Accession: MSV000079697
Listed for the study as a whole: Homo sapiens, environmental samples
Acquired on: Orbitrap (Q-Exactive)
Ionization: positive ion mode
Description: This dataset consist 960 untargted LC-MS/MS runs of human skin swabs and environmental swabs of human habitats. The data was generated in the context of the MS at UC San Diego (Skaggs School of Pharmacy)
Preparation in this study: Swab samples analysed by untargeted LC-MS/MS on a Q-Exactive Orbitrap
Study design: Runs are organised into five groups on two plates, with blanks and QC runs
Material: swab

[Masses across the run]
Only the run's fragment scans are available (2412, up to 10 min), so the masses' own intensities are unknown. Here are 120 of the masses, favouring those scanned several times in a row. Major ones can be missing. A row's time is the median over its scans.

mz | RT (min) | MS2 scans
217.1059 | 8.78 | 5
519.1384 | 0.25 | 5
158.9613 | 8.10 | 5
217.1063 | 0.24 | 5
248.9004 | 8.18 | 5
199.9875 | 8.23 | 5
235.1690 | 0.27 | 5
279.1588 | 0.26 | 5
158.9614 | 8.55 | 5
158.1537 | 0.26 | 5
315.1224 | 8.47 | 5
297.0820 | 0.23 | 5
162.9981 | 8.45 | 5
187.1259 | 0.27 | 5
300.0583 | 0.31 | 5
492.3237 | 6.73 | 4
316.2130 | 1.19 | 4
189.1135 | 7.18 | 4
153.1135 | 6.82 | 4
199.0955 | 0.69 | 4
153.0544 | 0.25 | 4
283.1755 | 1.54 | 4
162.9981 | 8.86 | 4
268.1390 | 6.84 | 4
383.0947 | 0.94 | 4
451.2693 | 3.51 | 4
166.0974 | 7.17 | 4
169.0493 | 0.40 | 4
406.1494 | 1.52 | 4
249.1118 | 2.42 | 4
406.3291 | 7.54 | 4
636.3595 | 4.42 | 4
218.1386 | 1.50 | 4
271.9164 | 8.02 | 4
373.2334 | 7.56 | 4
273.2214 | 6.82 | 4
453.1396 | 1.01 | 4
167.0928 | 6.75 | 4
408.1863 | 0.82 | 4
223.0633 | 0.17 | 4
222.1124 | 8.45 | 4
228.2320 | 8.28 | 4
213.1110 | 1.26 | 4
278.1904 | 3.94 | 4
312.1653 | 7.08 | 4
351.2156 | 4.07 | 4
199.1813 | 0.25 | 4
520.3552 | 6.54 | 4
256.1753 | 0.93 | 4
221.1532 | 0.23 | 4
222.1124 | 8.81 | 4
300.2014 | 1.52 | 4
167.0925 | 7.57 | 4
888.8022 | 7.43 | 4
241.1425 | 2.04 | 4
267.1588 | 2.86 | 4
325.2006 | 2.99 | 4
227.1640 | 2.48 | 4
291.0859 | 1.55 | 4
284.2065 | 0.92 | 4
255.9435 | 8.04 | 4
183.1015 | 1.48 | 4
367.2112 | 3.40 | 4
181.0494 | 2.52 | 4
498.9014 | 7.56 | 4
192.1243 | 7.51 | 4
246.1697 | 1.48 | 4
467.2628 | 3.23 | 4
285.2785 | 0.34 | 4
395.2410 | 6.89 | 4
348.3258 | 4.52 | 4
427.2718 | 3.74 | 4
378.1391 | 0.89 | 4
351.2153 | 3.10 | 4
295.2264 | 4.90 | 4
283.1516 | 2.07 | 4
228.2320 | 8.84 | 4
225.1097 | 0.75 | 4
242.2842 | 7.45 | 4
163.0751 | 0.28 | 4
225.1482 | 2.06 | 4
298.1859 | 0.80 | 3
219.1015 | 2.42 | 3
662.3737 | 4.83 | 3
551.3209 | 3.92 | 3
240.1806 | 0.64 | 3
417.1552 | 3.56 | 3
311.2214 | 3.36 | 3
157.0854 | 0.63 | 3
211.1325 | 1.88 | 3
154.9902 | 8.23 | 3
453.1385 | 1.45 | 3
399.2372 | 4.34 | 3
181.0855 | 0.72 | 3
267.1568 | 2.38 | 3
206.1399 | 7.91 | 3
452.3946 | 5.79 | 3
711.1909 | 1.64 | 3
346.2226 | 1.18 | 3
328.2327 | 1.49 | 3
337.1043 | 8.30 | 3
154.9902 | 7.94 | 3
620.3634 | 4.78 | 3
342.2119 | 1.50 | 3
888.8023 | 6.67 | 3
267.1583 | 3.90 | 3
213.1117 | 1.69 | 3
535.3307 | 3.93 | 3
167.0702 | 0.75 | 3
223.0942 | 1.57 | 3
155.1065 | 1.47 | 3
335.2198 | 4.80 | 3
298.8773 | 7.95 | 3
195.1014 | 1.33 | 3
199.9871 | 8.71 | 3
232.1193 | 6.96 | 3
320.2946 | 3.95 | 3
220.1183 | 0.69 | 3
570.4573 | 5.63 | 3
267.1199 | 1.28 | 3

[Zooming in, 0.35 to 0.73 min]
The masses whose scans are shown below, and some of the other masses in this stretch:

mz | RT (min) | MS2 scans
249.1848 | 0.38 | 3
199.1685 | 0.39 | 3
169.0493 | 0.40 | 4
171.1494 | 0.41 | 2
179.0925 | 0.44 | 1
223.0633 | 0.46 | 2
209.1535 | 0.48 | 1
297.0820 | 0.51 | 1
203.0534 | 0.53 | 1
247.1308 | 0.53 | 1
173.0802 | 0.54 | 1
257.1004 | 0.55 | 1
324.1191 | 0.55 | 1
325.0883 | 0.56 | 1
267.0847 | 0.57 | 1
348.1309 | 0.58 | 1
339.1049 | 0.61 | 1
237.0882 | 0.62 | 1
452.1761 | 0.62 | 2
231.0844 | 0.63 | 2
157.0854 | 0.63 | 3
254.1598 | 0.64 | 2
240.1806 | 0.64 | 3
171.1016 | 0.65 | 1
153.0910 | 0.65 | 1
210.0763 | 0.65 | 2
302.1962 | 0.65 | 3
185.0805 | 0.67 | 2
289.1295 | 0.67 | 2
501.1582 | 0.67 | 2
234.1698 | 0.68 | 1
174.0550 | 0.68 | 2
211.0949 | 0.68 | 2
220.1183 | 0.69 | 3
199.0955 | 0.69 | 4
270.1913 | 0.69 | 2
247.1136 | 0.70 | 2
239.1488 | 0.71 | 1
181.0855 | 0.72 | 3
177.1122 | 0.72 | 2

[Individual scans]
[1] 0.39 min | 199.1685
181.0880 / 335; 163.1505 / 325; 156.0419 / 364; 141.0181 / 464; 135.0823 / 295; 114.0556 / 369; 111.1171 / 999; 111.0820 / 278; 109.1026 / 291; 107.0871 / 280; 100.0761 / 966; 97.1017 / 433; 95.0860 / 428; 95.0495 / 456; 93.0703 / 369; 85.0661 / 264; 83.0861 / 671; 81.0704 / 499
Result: Composition C12H23O2+; not identified further.

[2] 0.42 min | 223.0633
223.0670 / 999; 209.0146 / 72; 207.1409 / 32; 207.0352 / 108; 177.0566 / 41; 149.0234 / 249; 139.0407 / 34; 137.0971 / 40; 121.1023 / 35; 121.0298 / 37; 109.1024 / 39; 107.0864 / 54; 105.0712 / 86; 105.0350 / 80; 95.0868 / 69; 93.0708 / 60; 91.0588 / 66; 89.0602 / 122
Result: Reads as inorganic or metal-containing ion. This scan alone may not settle the call.

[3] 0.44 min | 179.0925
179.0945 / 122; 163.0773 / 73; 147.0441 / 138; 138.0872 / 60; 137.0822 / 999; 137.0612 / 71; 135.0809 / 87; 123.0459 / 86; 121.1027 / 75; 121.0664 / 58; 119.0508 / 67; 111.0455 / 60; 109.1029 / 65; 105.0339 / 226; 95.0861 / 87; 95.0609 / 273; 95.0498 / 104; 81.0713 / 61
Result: Tentative composition C8H11N4O+. This scan alone may not settle the call.
Assigned peaks: 179.0945 C8H11N4O+ (precursor); 137.0822 C6H9N4+ (loss of C2H2O); 95.0609 C5H7N2+ (loss of C3H4N2O); 95.0498 C6H7O+ (loss of C2H4N4)

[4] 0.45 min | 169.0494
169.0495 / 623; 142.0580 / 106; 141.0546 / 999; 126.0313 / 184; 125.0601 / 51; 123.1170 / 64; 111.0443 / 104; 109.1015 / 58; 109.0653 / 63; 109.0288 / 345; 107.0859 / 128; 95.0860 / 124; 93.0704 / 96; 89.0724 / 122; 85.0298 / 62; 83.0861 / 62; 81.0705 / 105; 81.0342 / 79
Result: Likely formula C8H8O4 ([M+H]+, ion C8H9O4+).
Assigned peaks: 169.0495 C8H9O4+ (precursor); 141.0546 C7H9O3+ (loss of CO); 126.0313 C6H6O3+•; 125.0601 C7H9O2+ (loss of CO2); 111.0443 C6H7O2+ (loss of C2H2O2); 109.0288 C6H5O2+ (loss of C2H4O2); 81.0705 C6H9+ (loss of C2O4); 81.0342 C5H5O+ (loss of C3H4O3)
Ranked candidates for C8H8O4 [M+H]+: 10% (2-hydroxy-4-methoxyphenyl) formate, COc1ccc(OC=O)c(O)c1; 7% (4-methoxy-6-oxocyclohexa-1,3-dien-1-yl) formate, COC1=CC=C(OC=O)C(=O)C1; 5% 2,6-Dimethoxyquinone, COC1=CC(=O)C=C(OC)C1=O; 78% other

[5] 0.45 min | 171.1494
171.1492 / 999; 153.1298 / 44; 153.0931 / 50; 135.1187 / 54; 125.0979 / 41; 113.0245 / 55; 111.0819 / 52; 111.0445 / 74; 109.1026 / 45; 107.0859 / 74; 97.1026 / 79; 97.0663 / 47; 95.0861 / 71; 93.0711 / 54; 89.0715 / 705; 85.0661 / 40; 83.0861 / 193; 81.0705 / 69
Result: Likely formula C9H18N2O ([M+H]+, ion C9H19N2O+).
Assigned peaks: 171.1492 C9H19N2O+ (precursor); 107.0859 C8H11+; 95.0861 C7H11+ (loss of C2H8N2O); 89.0715 C3H9N2O+ (loss of C6H10); 83.0861 C6H11+ (loss of C3H8N2O); 81.0705 C6H9+ (loss of C3H10N2O)
Ranked candidates for C9H18N2O [M+H]+: 24% 3-Cyclohexyl-1,1-dimethylurea, CN(C)C(=O)NC1CCCCC1; 5% 1-Cyclohexyl-3-ethylurea, CCNC(=O)NC1CCCCC1; 71% other

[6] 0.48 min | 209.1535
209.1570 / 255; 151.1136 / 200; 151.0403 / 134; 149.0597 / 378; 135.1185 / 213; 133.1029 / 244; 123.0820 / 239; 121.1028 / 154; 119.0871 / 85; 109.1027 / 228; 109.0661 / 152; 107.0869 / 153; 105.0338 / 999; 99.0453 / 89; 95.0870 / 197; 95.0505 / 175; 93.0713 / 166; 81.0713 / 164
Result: Composition C13H21O2+; not identified further. This scan alone may not settle the call.

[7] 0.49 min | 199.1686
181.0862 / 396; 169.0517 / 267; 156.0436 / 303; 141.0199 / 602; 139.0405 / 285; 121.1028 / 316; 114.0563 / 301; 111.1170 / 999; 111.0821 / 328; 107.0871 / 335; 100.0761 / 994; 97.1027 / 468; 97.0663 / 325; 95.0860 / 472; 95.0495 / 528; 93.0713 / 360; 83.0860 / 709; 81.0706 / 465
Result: Composition C12H23O2+; not identified further.

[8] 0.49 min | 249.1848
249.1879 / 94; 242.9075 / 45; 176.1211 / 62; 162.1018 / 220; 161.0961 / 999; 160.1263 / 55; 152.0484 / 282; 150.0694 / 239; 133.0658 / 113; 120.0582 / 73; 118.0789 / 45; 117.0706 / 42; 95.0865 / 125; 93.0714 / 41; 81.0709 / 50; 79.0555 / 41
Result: Likely formula C16H24O2 ([M+H]+, ion C16H25O2+). This scan alone may not settle the call.
Assigned peaks: 249.1879 C16H25O2+ (precursor); 161.0961 C11H13O+ (loss of C5H12O); 133.0658 C9H9O+ (loss of C7H16O); 117.0706 C9H9+ (loss of C7H16O2); 95.0865 C7H11+ (loss of C9H14O2); 81.0709 C6H9+ (loss of C10H16O2)

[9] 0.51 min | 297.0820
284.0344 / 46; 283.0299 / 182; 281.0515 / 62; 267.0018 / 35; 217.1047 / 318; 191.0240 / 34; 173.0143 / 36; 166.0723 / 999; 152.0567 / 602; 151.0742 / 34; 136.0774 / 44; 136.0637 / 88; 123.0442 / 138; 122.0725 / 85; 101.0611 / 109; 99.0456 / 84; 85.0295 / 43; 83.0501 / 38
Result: Small ions: 166.0723 C6H8N5O+.

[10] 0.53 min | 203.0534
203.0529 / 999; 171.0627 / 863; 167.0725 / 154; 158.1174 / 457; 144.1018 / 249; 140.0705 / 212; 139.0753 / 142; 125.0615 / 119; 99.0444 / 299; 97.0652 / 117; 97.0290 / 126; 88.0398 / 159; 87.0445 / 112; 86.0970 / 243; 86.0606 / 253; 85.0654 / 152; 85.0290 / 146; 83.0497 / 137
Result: Tentative composition C7H8N4NaO2+. Another ion of the same compound would help confirm this.

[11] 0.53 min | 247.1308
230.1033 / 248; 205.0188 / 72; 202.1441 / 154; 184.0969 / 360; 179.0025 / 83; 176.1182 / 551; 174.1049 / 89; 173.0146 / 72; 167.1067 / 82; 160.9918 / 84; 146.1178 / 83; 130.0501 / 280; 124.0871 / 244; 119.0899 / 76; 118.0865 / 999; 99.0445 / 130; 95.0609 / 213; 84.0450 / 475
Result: Small ions: 146.1178 C7H16NO2+, 130.0501 C5H8NO3+, 124.0871 C6H10N3+, 118.0865 C5H12NO2+, 99.0445 C5H7O2+, 95.0609 C5H7N2+, 84.0450 C4H6NO+. Commonly read as 84.0450 (glutamate or glutamine fragment), though other structures fit.

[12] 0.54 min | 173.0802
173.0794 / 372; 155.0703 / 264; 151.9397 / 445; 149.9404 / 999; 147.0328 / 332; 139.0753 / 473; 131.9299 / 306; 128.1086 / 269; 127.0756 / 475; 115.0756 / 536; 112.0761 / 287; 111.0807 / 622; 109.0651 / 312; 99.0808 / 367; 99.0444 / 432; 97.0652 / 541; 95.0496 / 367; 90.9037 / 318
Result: Tentative composition C8H13O4+. This scan alone may not settle the call.
Assigned peaks: 173.0794 C8H13O4+ (precursor); 155.0703 C8H11O3+ (loss of H2O); 127.0756 C7H11O2+ (loss of CH2O2); 115.0756 C6H11O2+ (loss of C2H2O2); 111.0807 C7H11O+ (loss of CH2O3); 109.0651 C7H9O+ (loss of CH2O2 + H2O); 99.0808 C6H11O+ (loss of C2H2O3); 99.0444 C5H7O2+ (loss of C3H6O2); 97.0652 C6H9O+ (loss of C2H4O3); 95.0496 C6H7O+ (loss of C2H6O3)

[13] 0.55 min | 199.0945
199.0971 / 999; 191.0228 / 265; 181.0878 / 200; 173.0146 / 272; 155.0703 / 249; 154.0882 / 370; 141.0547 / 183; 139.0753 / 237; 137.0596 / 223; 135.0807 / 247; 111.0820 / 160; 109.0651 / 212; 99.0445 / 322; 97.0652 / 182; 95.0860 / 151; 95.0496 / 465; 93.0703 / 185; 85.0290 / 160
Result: Small ions: 155.0703 C8H11O3+, 141.0547 C7H9O3+.

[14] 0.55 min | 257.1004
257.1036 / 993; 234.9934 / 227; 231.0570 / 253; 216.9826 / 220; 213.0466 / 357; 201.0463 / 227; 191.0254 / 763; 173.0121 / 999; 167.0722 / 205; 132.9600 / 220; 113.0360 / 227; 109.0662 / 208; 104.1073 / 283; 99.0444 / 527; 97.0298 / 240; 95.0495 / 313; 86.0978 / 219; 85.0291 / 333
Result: Small ions: 104.1073 C5H14NO+, 99.0444 C5H7O2+, 95.0495 C6H7O+, 85.0291 C4H5O2+. Commonly read as 104.1073 (choline), though other structures fit.

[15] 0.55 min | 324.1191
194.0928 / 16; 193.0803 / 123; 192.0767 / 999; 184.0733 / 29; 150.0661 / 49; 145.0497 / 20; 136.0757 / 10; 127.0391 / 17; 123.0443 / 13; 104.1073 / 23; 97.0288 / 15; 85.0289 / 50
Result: Precursor loses C5H8O4 to 192.0767. Ranked ion formulas (unconfirmed): C14H18N3O6+, score 0.86. If right, neutral C14H17N3O6, [M+H]+. If C14H18N3O6+: assigned product ions: 192.0767 C9H10N3O2+, 150.0661 C7H8N3O+, 85.0289 C4H5O2+.

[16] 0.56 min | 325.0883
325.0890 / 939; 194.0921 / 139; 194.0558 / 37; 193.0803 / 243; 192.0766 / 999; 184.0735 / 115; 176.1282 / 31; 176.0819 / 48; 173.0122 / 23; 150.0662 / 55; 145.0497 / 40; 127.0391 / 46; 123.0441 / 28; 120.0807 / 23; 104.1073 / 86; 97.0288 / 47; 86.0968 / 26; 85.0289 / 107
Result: Tentative composition C13H18NaO8+. This scan alone may not settle the call.
Assigned peaks: 325.0890 C13H18NaO8+ (precursor); 127.0391 C6H7O3+ (loss of C7H11NaO5); 97.0288 C5H5O2+; 85.0289 C4H5O2+

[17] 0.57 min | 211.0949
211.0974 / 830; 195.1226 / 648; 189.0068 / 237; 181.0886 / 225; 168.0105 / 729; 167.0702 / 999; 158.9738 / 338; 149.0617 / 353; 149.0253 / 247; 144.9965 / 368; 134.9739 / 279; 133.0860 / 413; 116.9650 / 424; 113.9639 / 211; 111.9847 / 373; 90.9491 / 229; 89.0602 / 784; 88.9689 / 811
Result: Likely formula C11H14O4 ([M+H]+, ion C11H15O4+). Some main peaks are unassigned, so the spectrum may be mixed.

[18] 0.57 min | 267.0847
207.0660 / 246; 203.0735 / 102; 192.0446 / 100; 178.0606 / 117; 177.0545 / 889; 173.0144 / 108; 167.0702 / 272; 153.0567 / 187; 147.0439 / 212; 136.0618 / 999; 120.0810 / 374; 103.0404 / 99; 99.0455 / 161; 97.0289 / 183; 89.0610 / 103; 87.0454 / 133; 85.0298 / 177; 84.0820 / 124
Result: Small ions: 136.0618 C5H6N5+, 120.0810 C8H10N+, 97.0289 C5H5O2+. Commonly read as 136.0618 (protonated adenine), 120.0810 (phenylalanine immonium), though other structures fit.

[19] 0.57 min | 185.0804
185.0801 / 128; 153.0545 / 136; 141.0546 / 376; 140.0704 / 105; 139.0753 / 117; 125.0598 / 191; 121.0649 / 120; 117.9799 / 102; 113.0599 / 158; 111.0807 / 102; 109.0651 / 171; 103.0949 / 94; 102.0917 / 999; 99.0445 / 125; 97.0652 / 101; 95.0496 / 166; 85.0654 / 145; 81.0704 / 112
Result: Likely formula C9H12O4 ([M+H]+, ion C9H13O4+).
Assigned peaks: 185.0801 C9H13O4+ (precursor); 153.0545 C8H9O3+ (loss of CH4O); 141.0546 C7H9O3+ (loss of C2H4O); 139.0753 C8H11O2+ (loss of CH2O2); 125.0598 C7H9O2+ (loss of C2H4O2); 121.0649 C8H9O+ (loss of CH2O2 + H2O); 113.0599 C6H9O2+ (loss of C3H4O2); 111.0807 C7H11O+ (loss of C2H2O3); 109.0651 C7H9O+ (loss of C2H4O3); 99.0445 C5H7O2+ (loss of C4H6O2); 97.0652 C6H9O+ (loss of C3H4O3); 95.0496 C6H7O+ (loss of C3H6O3); 85.0654 C5H9O+ (loss of C4H4O3); 81.0704 C6H9+ (loss of C3H4O4)

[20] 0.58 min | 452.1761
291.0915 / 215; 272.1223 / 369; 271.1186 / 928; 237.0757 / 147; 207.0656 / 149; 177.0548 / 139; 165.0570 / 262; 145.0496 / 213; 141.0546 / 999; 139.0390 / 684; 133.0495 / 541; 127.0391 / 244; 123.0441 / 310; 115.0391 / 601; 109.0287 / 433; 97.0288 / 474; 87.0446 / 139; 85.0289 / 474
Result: Tentative composition C18H30NO12+.
Assigned peaks: 291.0915 C8H19O11+ (loss of C10H11NO); 271.1186 C13H19O6+ (loss of C5H11NO6); 237.0757 C12H13O5+; 207.0656 C11H11O4+; 177.0548 C10H9O3+; 165.0570 C12H7N+•; 145.0496 C6H9O4+; 141.0546 C7H9O3+; 139.0390 C7H7O3+; 133.0495 C5H9O4+; 127.0391 C6H7O3+; 123.0441 C7H7O2+; 115.0391 C5H7O3+; 109.0287 C6H5O2+; 97.0288 C5H5O2+; 87.0446 C4H7O2+; 85.0289 C4H5O2+

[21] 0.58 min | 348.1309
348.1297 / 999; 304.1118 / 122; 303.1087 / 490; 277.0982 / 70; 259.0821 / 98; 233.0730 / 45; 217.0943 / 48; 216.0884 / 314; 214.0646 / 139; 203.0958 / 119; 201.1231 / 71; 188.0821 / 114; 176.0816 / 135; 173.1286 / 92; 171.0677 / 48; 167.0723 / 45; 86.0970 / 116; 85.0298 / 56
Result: Likely Kinetin Riboside, OCC1OC(n2cnc3c(NCc4ccco4)ncnc32)C(O)C1O or a close isomer (C15H17N5O5, [M+H]+).
Assigned peaks: 348.1297 C15H18N5O5+ (precursor); 303.1087 C14H15N4O4+ (loss of CH3NO); 259.0821 C12H11N4O3+ (loss of C3H7NO2); 216.0884 C10H10N5O+ (loss of C5H8O4); 188.0821 C10H10N3O+ (loss of C5H8N2O4); 176.0816 C9H10N3O+ (loss of C6H8N2O4); 86.0970 C5H12N+
Ranked candidates for C15H17N5O5 [M+H]+: 47% Kinetin Riboside, OCC1OC(n2cnc3c(NCc4ccco4)ncnc32)C(O)C1O; 6% CC#Cc1nc(N)c2c(C(N)=O)cn(C3OC(CO)C(O)C3O)c2n1; 47% other

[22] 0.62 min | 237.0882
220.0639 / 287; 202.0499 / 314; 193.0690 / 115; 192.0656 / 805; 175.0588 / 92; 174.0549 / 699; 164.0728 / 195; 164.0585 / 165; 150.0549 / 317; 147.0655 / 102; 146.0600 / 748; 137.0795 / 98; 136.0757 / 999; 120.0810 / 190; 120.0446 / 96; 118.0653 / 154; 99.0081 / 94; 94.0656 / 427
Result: Likely calcium adduct ion: CaC7H19NO5+.

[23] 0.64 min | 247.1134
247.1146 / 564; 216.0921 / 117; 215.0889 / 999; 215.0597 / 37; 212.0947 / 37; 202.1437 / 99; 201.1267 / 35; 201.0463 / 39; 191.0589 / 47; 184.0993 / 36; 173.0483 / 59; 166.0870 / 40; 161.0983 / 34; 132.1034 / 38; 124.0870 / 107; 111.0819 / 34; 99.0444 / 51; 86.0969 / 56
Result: Small ions: 99.0444 C5H7O2+, 86.0969 C5H12N+.

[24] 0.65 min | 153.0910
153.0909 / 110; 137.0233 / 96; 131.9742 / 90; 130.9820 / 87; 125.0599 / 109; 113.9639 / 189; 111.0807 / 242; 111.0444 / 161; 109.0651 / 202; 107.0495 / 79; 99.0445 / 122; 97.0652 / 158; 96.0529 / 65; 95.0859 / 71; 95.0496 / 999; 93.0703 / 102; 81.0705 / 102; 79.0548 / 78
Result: Likely formula C9H12O2 ([M+H]+, ion C9H13O2+).
Assigned peaks: 153.0909 C9H13O2+ (precursor); 125.0599 C7H9O2+ (loss of C2H4); 111.0807 C7H11O+ (loss of C2H2O); 111.0444 C6H7O2+ (loss of C3H6); 109.0651 C7H9O+ (loss of C2H4O); 107.0495 C7H7O+ (loss of C2H6O); 99.0445 C5H7O2+ (loss of C4H6); 97.0652 C6H9O+ (loss of C3H4O); 95.0859 C7H11+ (loss of C2H2O2); 95.0496 C6H7O+ (loss of C3H6O); 93.0703 C7H9+ (loss of C2H4O2); 81.0705 C6H9+ (loss of C3H4O2); 79.0548 C6H7+ (loss of C3H6O2)

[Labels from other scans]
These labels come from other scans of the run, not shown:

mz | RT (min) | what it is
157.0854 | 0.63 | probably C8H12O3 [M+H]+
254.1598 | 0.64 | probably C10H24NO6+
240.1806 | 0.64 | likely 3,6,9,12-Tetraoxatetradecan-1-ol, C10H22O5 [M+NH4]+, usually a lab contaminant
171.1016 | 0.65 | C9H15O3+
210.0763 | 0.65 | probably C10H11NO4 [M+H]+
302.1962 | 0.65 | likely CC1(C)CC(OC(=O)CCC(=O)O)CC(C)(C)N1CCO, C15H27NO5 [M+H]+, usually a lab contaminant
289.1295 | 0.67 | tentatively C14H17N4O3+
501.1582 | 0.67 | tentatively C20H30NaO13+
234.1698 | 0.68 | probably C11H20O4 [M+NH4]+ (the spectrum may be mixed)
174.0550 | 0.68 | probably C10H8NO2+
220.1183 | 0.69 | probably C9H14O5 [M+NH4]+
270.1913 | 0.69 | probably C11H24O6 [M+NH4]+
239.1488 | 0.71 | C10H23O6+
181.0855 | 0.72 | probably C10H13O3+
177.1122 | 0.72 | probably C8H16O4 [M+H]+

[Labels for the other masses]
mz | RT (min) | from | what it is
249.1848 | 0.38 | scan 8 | probably C16H24O2 [M+H]+
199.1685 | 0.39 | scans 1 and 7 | probably C12H23O2+
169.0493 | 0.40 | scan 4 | probably C8H8O4 [M+H]+
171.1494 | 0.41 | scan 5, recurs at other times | probably C9H18N2O [M+H]+ (perhaps background, or a peak's tail)
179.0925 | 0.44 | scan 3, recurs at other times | tentatively C8H11N4O+ (perhaps background, or a peak's tail)
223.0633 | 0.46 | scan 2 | probably an inorganic or metal-containing ion
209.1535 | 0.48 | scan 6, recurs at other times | probably C13H21O2+ (perhaps background, or a peak's tail)
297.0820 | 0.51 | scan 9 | unassigned
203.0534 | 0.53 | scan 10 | tentatively C7H8N4NaO2+
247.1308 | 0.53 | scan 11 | unassigned
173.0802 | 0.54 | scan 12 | tentatively C8H13O4+
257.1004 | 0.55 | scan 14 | unassigned
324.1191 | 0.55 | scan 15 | unassigned
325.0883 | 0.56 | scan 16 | tentatively C13H18NaO8+
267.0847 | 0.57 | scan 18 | unassigned
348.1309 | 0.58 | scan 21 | likely Kinetin Riboside or an isomer, C15H17N5O5 [M+H]+
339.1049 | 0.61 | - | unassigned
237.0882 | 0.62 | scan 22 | probably a calcium adduct ion
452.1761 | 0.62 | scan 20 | tentatively C18H30NO12+
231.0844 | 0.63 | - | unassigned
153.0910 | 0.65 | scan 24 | probably C9H12O2 [M+H]+
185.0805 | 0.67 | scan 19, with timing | probably [M+H-H2O]+ of the molecule that gives 220.1183 (C9H14O5)
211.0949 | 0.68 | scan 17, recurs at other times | probably C11H14O4 [M+H]+ (the spectrum may be mixed) (perhaps background, or a peak's tail)
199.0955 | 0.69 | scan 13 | unassigned
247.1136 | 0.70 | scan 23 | unassigned

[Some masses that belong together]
- At 0.69 min, 2 masses probably come from one molecule, C9H14O5: 220.1183 [M+NH4]+ and 185.0805 [M+H-H2O]+.